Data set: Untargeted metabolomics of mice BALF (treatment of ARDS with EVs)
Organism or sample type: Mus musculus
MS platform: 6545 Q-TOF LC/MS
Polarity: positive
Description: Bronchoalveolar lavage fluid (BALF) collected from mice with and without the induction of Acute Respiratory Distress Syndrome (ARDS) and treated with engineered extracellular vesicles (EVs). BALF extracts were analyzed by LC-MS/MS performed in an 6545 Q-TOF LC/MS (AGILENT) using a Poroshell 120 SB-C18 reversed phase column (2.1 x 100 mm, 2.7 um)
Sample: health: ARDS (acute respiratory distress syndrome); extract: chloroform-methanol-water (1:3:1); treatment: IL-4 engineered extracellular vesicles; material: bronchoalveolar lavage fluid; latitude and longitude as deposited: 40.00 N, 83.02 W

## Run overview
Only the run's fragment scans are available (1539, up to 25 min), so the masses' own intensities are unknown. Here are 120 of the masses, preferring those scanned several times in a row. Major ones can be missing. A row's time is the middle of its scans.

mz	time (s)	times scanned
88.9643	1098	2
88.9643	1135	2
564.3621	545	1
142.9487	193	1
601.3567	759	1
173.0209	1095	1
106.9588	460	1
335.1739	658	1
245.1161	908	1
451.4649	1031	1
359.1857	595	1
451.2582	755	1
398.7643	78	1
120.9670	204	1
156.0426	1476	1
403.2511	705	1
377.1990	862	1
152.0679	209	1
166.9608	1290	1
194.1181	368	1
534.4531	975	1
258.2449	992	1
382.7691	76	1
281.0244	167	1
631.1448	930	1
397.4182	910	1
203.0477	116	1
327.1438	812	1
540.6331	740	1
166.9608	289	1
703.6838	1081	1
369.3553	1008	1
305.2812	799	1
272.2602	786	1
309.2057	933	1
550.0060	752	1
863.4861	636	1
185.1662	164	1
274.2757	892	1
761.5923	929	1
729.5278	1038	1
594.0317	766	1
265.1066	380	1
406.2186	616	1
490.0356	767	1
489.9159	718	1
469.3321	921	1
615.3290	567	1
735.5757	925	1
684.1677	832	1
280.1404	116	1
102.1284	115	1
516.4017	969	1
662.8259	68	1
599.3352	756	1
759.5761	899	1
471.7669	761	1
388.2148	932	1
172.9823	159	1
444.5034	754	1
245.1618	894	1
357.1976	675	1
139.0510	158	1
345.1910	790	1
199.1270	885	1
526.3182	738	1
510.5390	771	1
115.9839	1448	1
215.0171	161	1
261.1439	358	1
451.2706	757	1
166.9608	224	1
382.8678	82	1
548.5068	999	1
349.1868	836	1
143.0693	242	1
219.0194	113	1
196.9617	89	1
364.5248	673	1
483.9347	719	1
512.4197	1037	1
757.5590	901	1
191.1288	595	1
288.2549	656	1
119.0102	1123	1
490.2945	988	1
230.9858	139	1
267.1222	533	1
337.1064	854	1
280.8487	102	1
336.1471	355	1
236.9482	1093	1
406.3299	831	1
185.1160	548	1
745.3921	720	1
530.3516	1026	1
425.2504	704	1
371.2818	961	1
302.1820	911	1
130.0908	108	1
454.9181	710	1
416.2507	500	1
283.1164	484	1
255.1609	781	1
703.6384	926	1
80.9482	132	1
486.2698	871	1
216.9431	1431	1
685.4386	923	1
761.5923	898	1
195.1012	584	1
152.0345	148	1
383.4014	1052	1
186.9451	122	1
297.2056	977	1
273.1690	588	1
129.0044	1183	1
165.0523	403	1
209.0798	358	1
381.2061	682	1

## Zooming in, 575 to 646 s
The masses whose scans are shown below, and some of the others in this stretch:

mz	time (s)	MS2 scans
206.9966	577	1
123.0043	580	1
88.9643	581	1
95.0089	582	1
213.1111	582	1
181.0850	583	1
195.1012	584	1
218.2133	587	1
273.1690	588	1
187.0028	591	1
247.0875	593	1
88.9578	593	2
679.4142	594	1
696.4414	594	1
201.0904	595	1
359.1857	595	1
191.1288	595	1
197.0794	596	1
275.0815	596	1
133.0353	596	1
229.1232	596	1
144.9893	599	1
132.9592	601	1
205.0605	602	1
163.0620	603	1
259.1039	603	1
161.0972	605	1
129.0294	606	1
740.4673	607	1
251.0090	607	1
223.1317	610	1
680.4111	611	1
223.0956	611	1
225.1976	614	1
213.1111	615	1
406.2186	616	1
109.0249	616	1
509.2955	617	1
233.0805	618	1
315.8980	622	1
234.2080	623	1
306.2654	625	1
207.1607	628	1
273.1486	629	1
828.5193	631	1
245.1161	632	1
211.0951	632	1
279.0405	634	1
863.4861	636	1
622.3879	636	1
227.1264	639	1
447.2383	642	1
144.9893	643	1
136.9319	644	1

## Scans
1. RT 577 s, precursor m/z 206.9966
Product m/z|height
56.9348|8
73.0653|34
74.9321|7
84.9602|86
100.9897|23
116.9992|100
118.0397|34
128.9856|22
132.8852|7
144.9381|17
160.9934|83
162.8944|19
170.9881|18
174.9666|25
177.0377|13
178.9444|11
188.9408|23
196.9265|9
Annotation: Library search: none. No formula scored well.

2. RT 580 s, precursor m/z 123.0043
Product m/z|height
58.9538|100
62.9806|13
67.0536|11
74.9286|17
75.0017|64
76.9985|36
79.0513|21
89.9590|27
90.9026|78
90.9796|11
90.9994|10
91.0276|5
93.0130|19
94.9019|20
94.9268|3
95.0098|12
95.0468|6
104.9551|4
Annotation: Reads as inorganic or metal-containing ion. This scan alone may not settle the call. Estimated probability 0.77.

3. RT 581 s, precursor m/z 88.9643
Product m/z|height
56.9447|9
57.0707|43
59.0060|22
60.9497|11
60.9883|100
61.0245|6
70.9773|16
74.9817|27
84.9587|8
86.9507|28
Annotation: Reads as inorganic or metal-containing ion. Estimated probability 0.80.

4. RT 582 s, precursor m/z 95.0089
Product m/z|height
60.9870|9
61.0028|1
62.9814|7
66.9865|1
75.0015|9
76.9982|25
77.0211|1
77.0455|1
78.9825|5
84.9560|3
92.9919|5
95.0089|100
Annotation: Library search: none. No formula scored well. Mass differences fit H2O to 76.9982, HF to 75.0015, CH4O to 62.9814.

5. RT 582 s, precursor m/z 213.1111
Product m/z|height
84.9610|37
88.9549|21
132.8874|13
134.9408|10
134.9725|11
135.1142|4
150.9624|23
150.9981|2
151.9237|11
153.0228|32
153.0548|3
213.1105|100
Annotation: Ion formula probably C9H18NaO4+. The call may need more than this one scan. Much of the strong signal is not assigned to this ion.

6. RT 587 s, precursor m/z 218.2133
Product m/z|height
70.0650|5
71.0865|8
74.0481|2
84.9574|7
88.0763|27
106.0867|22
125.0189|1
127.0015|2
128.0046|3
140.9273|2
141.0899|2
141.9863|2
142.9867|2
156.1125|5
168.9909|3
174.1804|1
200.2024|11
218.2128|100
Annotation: Tentatively 2-[2-hydroxyethyl(octyl)amino]ethanol, CCCCCCCCN(CCO)CCO (C12H27NO2, [M+H]+). This scan alone may not settle the call. Estimated probability 0.54.
Candidates, with the chance of each: 54% 2-[2-hydroxyethyl(octyl)amino]ethanol, CCCCCCCCN(CCO)CCO as [M+H]+; 6% Dodecanoic acid, CCCCCCCCCCCC(=O)O as [M+NH4]+; 40% not listed
Assigned peaks: 70.0650 C4H8N+; 71.0865 C5H11+; 88.0763 C4H10NO+; 106.0867 C4H12NO2+; 200.2024 C12H26NO+ loss of H2O; 218.2128 C12H28NO2+ precursor

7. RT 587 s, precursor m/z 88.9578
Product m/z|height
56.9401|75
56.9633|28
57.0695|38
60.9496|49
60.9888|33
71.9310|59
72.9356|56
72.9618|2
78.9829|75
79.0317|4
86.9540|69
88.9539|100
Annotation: Reads as inorganic or metal-containing ion. Estimated probability 0.65.

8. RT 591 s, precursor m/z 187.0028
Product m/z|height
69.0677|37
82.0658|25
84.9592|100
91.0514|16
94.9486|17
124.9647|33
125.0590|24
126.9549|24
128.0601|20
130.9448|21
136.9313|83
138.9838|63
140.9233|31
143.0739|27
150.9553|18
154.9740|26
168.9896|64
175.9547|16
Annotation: Reads as inorganic or metal-containing ion. Estimated probability 0.65.

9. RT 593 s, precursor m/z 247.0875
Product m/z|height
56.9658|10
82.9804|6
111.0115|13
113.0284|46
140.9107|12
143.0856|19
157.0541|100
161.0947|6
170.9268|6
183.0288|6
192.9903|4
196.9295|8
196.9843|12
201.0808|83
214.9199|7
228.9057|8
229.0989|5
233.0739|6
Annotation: Likely calcium adduct ion: CaC9H19O5+. Estimated probability 0.79.

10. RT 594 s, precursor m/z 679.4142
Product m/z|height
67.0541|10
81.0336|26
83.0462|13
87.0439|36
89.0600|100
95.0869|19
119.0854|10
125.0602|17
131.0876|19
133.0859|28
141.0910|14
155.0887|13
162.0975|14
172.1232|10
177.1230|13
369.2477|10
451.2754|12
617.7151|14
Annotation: Likely HO-PEG15-OH, OCCOCCOCCOCCOCCOCCOCCOCCOCCOCCOCCOCCOCCOCCOCCO (C30H62O16, [M+H]+). Estimated probability 0.82.
Candidates for C30H62O16 [M+H]+, with the chance of each: 82% HO-PEG15-OH, OCCOCCOCCOCCOCCOCCOCCOCCOCCOCCOCCOCCOCCOCCOCCO; 18% not listed
Assigned peaks: 67.0541 C5H7+; 81.0336 C5H5O+; 87.0439 C4H7O2+; 89.0600 C4H9O2+ from *CCOCCO; 119.0854 C9H11+; 125.0602 C7H9O2+; 133.0859 C6H13O3+ from *CCOCCOCCO; 141.0910 C8H13O2+; 369.2477 C17H37O8+

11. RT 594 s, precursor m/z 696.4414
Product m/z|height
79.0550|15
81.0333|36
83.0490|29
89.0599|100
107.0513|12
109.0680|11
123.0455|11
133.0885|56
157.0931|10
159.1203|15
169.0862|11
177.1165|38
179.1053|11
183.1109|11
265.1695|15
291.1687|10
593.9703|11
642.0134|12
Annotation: Appears at about the same time as scan 10, and together they fit one molecule, C30H62O16, as [M+H]+ there and [M+NH4]+ here. So this ion is probably C30H66NO16+.
Assigned peaks: 79.0550 C6H7+; 81.0333 C5H5O+; 83.0490 C5H7O+; 89.0599 C4H9O2+; 169.0862 C9H13O3+; 265.1695 C15H23NO3+•

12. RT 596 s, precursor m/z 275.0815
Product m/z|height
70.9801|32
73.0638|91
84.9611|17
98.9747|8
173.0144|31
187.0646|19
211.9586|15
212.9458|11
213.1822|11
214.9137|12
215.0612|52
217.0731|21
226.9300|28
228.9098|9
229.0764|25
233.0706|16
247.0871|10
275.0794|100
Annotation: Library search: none. No formula scored well. Mass differences fit CO to 247.0871, C2H2O to 233.0706, CH2O2 to 229.0764.

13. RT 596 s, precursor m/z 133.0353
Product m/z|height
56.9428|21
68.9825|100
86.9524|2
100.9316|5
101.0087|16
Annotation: Likely magnesium adduct ion: MgC3H9O4+. Estimated probability 0.74.

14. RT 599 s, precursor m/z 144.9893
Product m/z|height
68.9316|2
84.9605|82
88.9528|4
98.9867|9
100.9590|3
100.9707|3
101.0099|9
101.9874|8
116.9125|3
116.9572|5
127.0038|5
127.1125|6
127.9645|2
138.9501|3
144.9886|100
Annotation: Reads as inorganic or metal-containing ion. Estimated probability 0.80.

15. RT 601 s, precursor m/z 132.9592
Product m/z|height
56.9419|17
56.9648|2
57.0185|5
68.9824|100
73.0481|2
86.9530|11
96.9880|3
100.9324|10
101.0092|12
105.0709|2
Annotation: Reads as inorganic or metal-containing ion. Estimated probability 0.80.

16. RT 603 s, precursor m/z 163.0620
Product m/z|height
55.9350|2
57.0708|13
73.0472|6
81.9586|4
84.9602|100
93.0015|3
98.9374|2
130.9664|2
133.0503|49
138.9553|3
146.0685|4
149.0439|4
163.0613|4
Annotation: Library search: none. No formula scored well. Mass differences fit CH2O to 133.0503.

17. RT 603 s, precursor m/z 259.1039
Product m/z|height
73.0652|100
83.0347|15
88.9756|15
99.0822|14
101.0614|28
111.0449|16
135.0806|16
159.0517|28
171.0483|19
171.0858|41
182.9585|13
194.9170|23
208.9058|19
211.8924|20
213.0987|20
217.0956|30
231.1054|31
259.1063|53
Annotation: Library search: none. No formula scored well. Mass differences fit CH2O2 to 213.0987.

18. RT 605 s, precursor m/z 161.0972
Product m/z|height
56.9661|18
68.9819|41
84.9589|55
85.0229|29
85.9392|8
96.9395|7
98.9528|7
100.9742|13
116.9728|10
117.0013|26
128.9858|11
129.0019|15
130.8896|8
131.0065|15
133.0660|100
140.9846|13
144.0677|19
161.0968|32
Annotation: Ion formula probably C11H13O+. This scan alone may not settle the call. Much of the strong signal is not assigned to this ion.

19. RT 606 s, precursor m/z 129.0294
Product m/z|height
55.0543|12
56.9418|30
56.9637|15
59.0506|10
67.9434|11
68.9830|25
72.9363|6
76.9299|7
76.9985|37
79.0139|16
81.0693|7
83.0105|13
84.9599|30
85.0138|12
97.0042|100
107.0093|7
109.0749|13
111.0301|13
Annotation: Reads as inorganic or metal-containing ion. This scan alone may not settle the call. Estimated probability 0.76.

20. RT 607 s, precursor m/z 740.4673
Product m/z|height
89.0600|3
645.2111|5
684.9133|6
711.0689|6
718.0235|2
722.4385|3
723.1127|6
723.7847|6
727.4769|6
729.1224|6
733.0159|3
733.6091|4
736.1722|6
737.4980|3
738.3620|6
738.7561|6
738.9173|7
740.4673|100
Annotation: Ion formula probably C32H70NO17+. This scan alone may not settle the call.

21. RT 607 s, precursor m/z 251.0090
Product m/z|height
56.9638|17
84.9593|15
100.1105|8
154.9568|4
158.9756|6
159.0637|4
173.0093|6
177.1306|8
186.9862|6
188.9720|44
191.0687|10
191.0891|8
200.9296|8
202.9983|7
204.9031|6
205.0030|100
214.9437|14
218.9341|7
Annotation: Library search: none. No formula scored well. Mass differences fit CH2O2 to 205.0030.

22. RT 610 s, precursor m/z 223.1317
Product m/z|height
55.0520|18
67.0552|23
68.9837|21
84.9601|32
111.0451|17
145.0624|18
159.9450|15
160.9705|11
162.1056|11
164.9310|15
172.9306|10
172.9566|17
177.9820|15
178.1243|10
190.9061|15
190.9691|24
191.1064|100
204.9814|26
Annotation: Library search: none. No formula scored well.

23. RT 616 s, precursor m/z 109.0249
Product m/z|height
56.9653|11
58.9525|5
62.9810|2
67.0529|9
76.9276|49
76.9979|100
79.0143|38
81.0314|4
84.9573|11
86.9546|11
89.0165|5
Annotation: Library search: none. No formula scored well. Mass differences fit CH2O to 79.0143, CH4O to 76.9979.

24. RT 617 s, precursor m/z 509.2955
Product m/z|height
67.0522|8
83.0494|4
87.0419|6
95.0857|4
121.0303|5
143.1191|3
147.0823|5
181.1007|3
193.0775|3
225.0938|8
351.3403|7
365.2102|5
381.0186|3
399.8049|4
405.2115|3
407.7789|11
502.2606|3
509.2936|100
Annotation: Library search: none. No formula scored well.

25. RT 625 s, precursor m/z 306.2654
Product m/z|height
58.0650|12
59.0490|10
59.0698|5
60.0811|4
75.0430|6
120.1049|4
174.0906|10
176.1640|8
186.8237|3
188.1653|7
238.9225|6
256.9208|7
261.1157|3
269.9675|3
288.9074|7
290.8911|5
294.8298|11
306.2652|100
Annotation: Ion formula probably C16H36NO4+. Another ion of the same compound would help confirm this.

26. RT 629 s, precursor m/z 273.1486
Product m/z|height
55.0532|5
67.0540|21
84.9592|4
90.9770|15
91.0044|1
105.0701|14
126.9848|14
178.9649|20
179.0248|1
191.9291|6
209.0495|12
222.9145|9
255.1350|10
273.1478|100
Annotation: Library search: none. No formula scored well.

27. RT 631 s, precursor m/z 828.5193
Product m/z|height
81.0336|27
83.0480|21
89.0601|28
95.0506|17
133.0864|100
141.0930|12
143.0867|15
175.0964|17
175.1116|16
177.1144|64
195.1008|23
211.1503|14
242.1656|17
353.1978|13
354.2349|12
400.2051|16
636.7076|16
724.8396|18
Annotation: Likely OCCOCCOCCOCCOCCOCCOCCOCCOCCOCCOCCOCCOCCOCCOCCOCCOCCOCCO (C36H74O19, [M+NH4]+).

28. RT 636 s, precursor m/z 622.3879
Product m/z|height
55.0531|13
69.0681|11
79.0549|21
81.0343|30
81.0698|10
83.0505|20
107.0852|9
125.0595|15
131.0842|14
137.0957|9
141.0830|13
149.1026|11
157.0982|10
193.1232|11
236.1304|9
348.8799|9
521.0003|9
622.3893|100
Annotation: Ion formula probably C36H52N3O6+. Estimated probability 0.59.
Candidates for C36H51N3O6 [M+H]+, with the chance of each: 15% CC=CCC1OC1(CC=CC)Cn1c(=O)n(CC2(CC=CC)OC2CC=CC)c(=O)n(CC2(CC=CC)OC2CC=CC)c1=O; 7% CC=CCC1OC1(CC=CC)COc1nc(OCC2(CC=CC)OC2CC=CC)nc(OCC2(CC=CC)OC2CC=CC)n1; 78% not listed
Assigned peaks: 79.0549 C6H7+; 81.0343 C5H5O+; 81.0698 C6H9+; 107.0852 C8H11+; 125.0595 C7H9O2+; 137.0957 C9H13O+; 157.0982 C7H13N2O2+; 193.1232 C12H17O2+; 236.1304 C16H16N2+•; 622.3893 C36H52N3O6+ precursor

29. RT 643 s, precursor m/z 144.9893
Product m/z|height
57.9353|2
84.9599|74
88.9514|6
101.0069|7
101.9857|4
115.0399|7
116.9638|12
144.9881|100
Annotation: Reads as inorganic or metal-containing ion. Estimated probability 0.80.

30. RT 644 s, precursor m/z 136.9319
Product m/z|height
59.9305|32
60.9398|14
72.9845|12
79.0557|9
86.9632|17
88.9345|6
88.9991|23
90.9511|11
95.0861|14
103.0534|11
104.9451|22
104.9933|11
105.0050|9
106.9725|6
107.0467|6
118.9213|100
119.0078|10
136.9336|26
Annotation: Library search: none. No formula scored well. Mass differences fit H2O to 118.9213.

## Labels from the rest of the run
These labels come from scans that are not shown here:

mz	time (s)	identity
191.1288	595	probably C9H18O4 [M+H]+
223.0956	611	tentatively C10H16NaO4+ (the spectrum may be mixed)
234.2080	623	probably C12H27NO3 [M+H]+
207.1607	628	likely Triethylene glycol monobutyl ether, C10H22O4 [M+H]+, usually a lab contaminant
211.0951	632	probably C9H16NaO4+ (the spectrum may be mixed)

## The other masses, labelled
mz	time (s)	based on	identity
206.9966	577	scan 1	no label
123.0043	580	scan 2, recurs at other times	probably an inorganic or metal-containing ion (perhaps background, or a peak's tail)
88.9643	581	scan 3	probably an inorganic or metal-containing ion
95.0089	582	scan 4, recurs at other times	no label (perhaps background, or a peak's tail)
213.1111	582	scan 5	tentatively C9H18NaO4+ (the spectrum may be mixed)
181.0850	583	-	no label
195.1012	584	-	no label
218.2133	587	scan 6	tentatively 2-[2-hydroxyethyl(octyl)amino]ethanol, C12H27NO2 [M+H]+, usually a lab contaminant
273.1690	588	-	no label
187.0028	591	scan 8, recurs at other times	probably an inorganic or metal-containing ion (perhaps background, or a peak's tail)
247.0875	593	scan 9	probably a calcium adduct ion
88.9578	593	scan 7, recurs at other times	probably an inorganic or metal-containing ion (perhaps background, or a peak's tail)
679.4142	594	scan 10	likely HO-PEG15-OH, C30H62O16 [M+H]+, usually a lab contaminant
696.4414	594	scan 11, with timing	probably [M+NH4]+ of the molecule that gives 679.4142 (likely HO-PEG15-OH), usually a lab contaminant
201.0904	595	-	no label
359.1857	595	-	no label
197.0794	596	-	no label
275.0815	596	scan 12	no label
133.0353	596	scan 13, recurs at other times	probably a magnesium adduct ion (perhaps background, or a peak's tail)
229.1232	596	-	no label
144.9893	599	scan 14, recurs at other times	probably an inorganic or metal-containing ion (perhaps background, or a peak's tail)
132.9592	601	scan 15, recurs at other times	probably an inorganic or metal-containing ion (perhaps background, or a peak's tail)
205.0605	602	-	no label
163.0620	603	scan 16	no label
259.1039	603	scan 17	no label
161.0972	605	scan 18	tentatively C11H13O+ (the spectrum may be mixed)
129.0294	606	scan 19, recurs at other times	probably an inorganic or metal-containing ion (perhaps background, or a peak's tail)
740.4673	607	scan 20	tentatively C32H70NO17+
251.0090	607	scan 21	no label
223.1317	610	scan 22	no label
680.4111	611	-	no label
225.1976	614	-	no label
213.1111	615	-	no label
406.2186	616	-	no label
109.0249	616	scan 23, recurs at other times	no label (perhaps background, or a peak's tail)
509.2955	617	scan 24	no label
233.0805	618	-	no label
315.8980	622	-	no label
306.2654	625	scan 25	tentatively C16H36NO4+
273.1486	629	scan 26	no label
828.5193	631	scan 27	likely OCCOCCOCCOCCOCCOCCOCCOCCOCCOCCOCCOCCOCCOCCOCCOCCOCCOCCO, C36H74O19 [M+NH4]+, usually a lab contaminant
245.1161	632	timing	probably [M+K]+ of the molecule that gives 207.1607 (likely Triethylene glycol monobutyl ether), usually a lab contaminant
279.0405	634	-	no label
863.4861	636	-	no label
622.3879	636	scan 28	tentatively C36H52N3O6+
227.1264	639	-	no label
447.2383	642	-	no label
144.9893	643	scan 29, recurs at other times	probably an inorganic or metal-containing ion (perhaps background, or a peak's tail)
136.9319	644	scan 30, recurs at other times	no label (perhaps background, or a peak's tail)

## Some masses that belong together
- At 594 s, 2 masses probably come from one molecule, likely HO-PEG15-OH (C30H62O16), usually a lab contaminant: 679.4142 [M+H]+ and 696.4414 [M+NH4]+.
- At 628 s, 2 masses probably come from one molecule, likely Triethylene glycol monobutyl ether (C10H22O4), usually a lab contaminant: 207.1607 [M+H]+ and 245.1161 [M+K]+.